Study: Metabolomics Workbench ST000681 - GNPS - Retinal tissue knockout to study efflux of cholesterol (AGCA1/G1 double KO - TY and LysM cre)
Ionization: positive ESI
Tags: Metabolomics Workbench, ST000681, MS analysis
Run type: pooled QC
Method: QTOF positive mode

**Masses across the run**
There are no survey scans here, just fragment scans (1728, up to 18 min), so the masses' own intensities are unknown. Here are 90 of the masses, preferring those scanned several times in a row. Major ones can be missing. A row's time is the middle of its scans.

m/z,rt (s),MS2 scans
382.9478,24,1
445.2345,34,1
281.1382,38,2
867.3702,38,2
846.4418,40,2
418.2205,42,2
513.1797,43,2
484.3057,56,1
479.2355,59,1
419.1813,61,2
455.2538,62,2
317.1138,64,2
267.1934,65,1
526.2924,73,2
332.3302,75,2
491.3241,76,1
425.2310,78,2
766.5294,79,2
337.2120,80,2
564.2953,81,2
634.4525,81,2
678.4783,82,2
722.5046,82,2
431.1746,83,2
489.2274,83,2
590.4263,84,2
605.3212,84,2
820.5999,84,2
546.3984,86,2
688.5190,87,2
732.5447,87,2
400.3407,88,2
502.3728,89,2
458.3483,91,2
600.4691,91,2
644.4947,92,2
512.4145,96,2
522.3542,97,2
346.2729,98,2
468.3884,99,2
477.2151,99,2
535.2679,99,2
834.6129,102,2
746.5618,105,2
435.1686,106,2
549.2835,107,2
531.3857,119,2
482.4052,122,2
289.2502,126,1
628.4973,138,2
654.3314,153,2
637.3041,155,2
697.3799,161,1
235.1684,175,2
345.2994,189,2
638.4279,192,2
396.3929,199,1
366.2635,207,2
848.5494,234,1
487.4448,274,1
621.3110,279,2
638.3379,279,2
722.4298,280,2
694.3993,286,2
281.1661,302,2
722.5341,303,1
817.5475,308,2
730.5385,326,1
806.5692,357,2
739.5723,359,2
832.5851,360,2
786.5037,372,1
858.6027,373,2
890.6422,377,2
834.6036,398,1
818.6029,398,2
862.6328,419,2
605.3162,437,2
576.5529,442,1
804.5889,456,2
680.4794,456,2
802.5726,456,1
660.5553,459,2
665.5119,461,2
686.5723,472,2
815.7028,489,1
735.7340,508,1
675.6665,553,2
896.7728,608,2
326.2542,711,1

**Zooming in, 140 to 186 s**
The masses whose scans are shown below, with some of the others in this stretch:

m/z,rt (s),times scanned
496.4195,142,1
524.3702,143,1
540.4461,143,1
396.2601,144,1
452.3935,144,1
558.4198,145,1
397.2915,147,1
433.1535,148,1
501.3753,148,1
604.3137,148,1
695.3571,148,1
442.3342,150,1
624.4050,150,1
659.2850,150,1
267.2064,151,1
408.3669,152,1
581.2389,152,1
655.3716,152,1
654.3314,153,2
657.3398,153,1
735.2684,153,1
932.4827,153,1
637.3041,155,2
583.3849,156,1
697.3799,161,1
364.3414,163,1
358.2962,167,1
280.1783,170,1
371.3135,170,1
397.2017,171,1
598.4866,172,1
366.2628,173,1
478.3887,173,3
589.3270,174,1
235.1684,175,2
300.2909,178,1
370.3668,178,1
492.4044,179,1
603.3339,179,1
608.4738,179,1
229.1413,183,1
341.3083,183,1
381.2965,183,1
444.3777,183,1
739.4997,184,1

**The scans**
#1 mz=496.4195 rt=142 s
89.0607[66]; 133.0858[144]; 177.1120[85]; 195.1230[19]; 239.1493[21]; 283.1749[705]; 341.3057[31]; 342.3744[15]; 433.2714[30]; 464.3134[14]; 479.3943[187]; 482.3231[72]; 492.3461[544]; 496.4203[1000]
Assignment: Likely formula C26H54O7 ([M+NH4]+, ion C26H58NO7+). Class: Organooxygen compounds.
Annotated peaks: 283.1749 = C12H27O7+; 479.3943 = C26H55O7+ (loss of NH3); 496.4203 = precursor

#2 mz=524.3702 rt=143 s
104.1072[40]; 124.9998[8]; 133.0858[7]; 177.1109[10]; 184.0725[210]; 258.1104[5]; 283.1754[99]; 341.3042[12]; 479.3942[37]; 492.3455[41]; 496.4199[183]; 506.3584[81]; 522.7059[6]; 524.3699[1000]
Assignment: lysophosphatidylcholine; LPC 18:0; C26H54NO7P; [M+H]+.
Annotated peaks: 104.1072 = C5H14NO+; 184.0725 = C5H15NO4P+; 341.3042 = C21H41O3+ (loss of C5H14NO4P); 492.3455 = C25H51NO6P+ (loss of CH4O); 506.3584 = C26H53NO6P+ (loss of H2O); 524.3699 = precursor

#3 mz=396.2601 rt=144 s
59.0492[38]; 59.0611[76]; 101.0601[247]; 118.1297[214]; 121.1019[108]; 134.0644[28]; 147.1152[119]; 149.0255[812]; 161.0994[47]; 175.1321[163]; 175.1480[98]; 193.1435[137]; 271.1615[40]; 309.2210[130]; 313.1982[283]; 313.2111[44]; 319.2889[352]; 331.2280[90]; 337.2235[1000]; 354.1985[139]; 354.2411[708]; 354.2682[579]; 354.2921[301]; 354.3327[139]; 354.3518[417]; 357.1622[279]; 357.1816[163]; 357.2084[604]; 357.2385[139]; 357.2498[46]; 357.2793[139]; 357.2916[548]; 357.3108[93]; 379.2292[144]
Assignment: Fragments with one fitting formula: 121.1019 C9H13+, 101.0601 C5H9O2+, 59.0611 C2H7N2+.

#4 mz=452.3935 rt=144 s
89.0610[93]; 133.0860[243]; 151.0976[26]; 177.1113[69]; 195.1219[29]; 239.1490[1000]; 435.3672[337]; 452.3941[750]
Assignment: Likely formula C24H50O6 ([M+NH4]+, ion C24H54NO6+). Class: Organooxygen compounds.
Chance of each structure for C24H50O6 [M+NH4]+: CCCCCCCCCCCCCCOCCOCCOCCOCCOCCO, p=0.43; CCCCCCCCCCCCC(C)OCCOCCOCCOCCOCCO (in silico), p=0.05; other, p=0.52
Annotated peaks: 239.1490 = C10H23O6+; 435.3672 = C24H51O6+ (loss of NH3); 452.3941 = precursor

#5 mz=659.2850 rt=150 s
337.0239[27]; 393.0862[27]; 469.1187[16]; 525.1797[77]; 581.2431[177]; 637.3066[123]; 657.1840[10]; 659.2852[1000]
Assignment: Ion formula probably C33H50NaO8P2+.
Chance of each structure for C33H50O8P2 [M+Na]+: CC(C)(C)c1ccc(OP2(=O)OCC3(CO2)COP(=O)(Oc2ccc(C(C)(C)C)cc2C(C)(C)C)OC3)c(C(C)(C)C)c1, p=0.48; other, p=0.52
Annotated peaks: 469.1187 = C21H27O8P2+ (loss of C12H23Na); 659.2852 = precursor

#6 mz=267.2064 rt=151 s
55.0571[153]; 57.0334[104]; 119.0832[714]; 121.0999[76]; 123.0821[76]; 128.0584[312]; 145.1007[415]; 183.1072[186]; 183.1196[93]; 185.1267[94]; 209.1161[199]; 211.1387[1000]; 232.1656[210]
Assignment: Fragments with one fitting formula: 145.1007 C11H13+, 57.0334 C3H5O+.

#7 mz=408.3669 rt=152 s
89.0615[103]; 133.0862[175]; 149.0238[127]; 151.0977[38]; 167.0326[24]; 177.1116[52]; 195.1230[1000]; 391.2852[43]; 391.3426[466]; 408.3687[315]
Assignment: [M+NH4]+ of C22H46O5; a weak lead is 2-[2-[2-(2-tetradecoxyethoxy)ethoxy]ethoxy]ethanol, CCCCCCCCCCCCCCOCCOCCOCCOCCO or something close to it. Class: Organooxygen compounds.
Annotated peaks: 195.1230 = C8H19O5+; 391.3426 = C22H47O5+ (loss of NH3); 408.3687 = precursor

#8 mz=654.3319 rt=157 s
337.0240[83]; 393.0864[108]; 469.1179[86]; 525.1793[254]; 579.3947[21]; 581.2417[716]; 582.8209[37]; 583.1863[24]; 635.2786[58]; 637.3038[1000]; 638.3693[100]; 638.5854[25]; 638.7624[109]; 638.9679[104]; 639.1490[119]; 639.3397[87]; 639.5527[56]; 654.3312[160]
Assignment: [M+NH4]+ of C33H50O8P2; best candidate, uncertain: CC(C)(C)c1ccc(OP2(=O)OCC3(CO2)COP(=O)(Oc2ccc(C(C)(C)C)cc2C(C)(C)C)OC3)c(C(C)(C)C)c1.
Chance of each structure for C33H50O8P2 [M+NH4]+: CC(C)(C)c1ccc(OP2(=O)OCC3(CO2)COP(=O)(Oc2ccc(C(C)(C)C)cc2C(C)(C)C)OC3)c(C(C)(C)C)c1, p=0.62; other, p=0.38
Annotated peaks: 393.0864 = C15H23O8P2+; 469.1179 = C21H27O8P2+ (loss of C12H27N); 525.1793 = C25H35O8P2+ (loss of C8H19N); 581.2417 = C29H43O8P2+ (loss of C4H11N); 637.3038 = C33H51O8P2+ (loss of NH3); 654.3312 = precursor

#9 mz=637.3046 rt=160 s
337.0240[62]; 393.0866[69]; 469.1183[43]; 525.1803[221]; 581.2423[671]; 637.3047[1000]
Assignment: Elutes with scan 8, and the two masses fit one molecule, C33H50O8P2, as [M+NH4]+ there and [M+H]+ here. The ion is then C33H51O8P2+.
Annotated peaks: 393.0866 = C15H23O8P2+; 469.1183 = C21H27O8P2+ (loss of C12H24); 525.1803 = C25H35O8P2+ (loss of C8H16); 581.2423 = C29H43O8P2+ (loss of C4H8); 637.3047 = precursor

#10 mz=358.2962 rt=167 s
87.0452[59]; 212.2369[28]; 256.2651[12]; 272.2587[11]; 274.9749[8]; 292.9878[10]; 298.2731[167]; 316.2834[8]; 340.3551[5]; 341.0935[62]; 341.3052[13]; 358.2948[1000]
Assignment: The ion is C20H40NO4+.
Annotated peaks: 212.2369 = C14H30N+ (loss of C6H10O4); 272.2587 = C16H34NO2+ (loss of C4H6O2); 298.2731 = C18H36NO2+ (loss of C2H4O2); 316.2834 = C18H38NO3+ (loss of C2H2O); 358.2948 = precursor

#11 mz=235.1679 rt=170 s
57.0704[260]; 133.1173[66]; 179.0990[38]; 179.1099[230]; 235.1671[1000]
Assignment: Ion formula probably C15H23O2+. A better scan would help confirm this.

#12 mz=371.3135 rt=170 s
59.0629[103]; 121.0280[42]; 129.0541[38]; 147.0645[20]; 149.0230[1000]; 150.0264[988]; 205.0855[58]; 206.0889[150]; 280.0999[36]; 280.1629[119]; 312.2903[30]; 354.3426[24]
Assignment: Ion formula probably C22H43O4+. A better scan would help confirm this. Much of the strong signal is not assigned to this ion.

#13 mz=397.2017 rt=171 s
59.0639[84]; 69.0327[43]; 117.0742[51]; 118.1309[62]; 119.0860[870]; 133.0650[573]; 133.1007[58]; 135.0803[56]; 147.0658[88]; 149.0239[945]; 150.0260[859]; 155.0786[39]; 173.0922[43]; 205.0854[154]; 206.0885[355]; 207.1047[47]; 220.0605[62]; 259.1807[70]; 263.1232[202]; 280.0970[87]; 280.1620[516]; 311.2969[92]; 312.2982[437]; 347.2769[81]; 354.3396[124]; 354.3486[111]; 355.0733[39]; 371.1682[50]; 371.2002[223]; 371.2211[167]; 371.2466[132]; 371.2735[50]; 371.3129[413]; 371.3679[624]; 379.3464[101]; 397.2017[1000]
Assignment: Ion formula probably C24H29O5+. Much of the strong signal is not assigned to this ion.

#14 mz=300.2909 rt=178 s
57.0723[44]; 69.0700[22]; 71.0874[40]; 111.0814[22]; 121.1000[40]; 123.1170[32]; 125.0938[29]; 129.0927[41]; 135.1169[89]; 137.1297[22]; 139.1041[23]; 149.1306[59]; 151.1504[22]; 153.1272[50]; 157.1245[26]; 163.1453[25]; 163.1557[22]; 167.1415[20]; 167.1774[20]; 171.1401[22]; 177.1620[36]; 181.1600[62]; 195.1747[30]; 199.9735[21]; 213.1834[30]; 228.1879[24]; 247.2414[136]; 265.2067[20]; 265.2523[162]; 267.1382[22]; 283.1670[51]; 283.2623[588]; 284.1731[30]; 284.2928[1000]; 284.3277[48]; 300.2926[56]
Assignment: Ion formula probably C18H38NO2+.

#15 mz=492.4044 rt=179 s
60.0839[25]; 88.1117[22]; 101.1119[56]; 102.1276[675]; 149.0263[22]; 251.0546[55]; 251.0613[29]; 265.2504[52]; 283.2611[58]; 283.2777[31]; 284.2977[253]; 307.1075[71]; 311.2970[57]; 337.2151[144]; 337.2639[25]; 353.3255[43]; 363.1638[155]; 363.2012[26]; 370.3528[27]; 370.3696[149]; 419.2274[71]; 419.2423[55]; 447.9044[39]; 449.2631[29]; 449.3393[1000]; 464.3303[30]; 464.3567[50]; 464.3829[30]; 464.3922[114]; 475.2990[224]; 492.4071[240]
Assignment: Ion formula probably C30H54NO4+. The call may need more than this one scan. Much of the strong signal is not assigned to this ion.

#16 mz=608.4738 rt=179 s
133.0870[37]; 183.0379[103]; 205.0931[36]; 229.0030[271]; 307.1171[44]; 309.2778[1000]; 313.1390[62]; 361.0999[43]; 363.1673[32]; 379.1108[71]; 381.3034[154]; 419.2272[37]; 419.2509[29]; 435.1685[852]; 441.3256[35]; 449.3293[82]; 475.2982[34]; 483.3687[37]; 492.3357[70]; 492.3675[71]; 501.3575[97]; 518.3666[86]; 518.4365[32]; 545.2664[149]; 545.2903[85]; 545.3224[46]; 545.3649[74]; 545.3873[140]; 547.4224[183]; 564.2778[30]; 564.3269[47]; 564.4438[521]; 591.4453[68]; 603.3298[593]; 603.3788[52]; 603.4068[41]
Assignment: The ion is C32H66NO9+. A better scan would help confirm this.

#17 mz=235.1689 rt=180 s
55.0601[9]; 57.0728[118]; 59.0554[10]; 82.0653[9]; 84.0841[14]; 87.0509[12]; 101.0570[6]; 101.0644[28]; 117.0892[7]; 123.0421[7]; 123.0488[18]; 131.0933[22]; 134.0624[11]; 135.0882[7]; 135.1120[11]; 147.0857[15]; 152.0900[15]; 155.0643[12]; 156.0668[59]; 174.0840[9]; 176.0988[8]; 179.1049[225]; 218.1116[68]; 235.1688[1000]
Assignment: The ion is C15H23O2+. A better scan would help confirm this.

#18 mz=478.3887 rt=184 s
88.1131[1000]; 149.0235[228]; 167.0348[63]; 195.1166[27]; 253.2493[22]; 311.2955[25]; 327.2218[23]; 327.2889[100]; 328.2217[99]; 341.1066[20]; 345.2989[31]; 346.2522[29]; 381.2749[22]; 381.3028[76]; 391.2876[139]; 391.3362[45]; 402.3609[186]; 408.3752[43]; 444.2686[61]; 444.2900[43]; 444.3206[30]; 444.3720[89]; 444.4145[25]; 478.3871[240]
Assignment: Ion formula probably C29H52NO4+. The call may need more than this one scan.

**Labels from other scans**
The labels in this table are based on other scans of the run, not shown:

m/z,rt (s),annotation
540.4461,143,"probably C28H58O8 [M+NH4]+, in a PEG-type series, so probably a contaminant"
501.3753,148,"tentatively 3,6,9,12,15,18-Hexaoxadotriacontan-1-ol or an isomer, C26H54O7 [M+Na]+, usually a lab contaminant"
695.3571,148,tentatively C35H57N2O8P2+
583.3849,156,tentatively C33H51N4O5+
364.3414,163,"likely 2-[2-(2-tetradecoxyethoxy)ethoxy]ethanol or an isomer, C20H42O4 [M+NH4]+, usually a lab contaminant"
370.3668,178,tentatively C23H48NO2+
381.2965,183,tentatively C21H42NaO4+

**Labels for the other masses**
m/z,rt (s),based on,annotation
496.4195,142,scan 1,"probably C26H54O7 [M+NH4]+, in a PEG-type series, so probably a contaminant"
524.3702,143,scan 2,"LPC 18:0, C26H54NO7P [M+H]+"
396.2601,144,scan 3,unassigned
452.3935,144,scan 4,"probably C24H50O6 [M+NH4]+, in a PEG-type series, so probably a contaminant"
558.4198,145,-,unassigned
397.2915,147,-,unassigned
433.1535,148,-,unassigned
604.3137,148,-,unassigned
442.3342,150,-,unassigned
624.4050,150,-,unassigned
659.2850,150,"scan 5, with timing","probably [M+Na]+ of the molecule that gives 654.3314 (C33H50O8P2), usually a lab contaminant"
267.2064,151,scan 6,unassigned
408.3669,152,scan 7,"tentatively 2-[2-[2-(2-tetradecoxyethoxy)ethoxy]ethoxy]ethanol or an isomer, C22H46O5 [M+NH4]+, usually a lab contaminant"
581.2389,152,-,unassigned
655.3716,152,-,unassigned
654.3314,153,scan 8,"tentatively CC(C)(C)c1ccc(OP2(=O)OCC3(CO2)COP(=O)(Oc2ccc(C(C)(C)C)cc2C(C)(C)C)OC3)c(C(C)(C)C)c1, C33H50O8P2 [M+NH4]+, usually a lab contaminant"
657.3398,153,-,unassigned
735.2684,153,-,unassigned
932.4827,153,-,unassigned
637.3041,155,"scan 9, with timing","probably [M+H]+ of the molecule that gives 654.3314 (C33H50O8P2), usually a lab contaminant"
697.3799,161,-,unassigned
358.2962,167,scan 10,C20H40NO4+
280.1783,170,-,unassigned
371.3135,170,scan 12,tentatively C22H43O4+ (the spectrum may be mixed)
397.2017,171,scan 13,tentatively C24H29O5+ (the spectrum may be mixed)
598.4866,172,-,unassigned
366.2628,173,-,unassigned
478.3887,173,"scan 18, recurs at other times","tentatively C29H52NO4+ (perhaps background, or a peak's tail)"
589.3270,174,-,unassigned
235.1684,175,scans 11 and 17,tentatively C15H23O2+
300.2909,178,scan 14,tentatively C18H38NO2+
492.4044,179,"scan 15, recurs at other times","tentatively C30H54NO4+ (the spectrum may be mixed) (perhaps background, or a peak's tail)"
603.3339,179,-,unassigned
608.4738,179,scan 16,probably C32H66NO9+
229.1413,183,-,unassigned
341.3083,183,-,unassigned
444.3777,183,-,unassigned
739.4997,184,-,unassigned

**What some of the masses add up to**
- At 153 s, 3 masses probably come from one molecule, tentatively CC(C)(C)c1ccc(OP2(=O)OCC3(CO2)COP(=O)(Oc2ccc(C(C)(C)C)cc2C(C)(C)C)OC3)c(C(C)(C)C)c1 (C33H50O8P2), usually a lab contaminant: 654.3314 [M+NH4]+, 637.3041 [M+H]+ and 659.2850 [M+Na]+.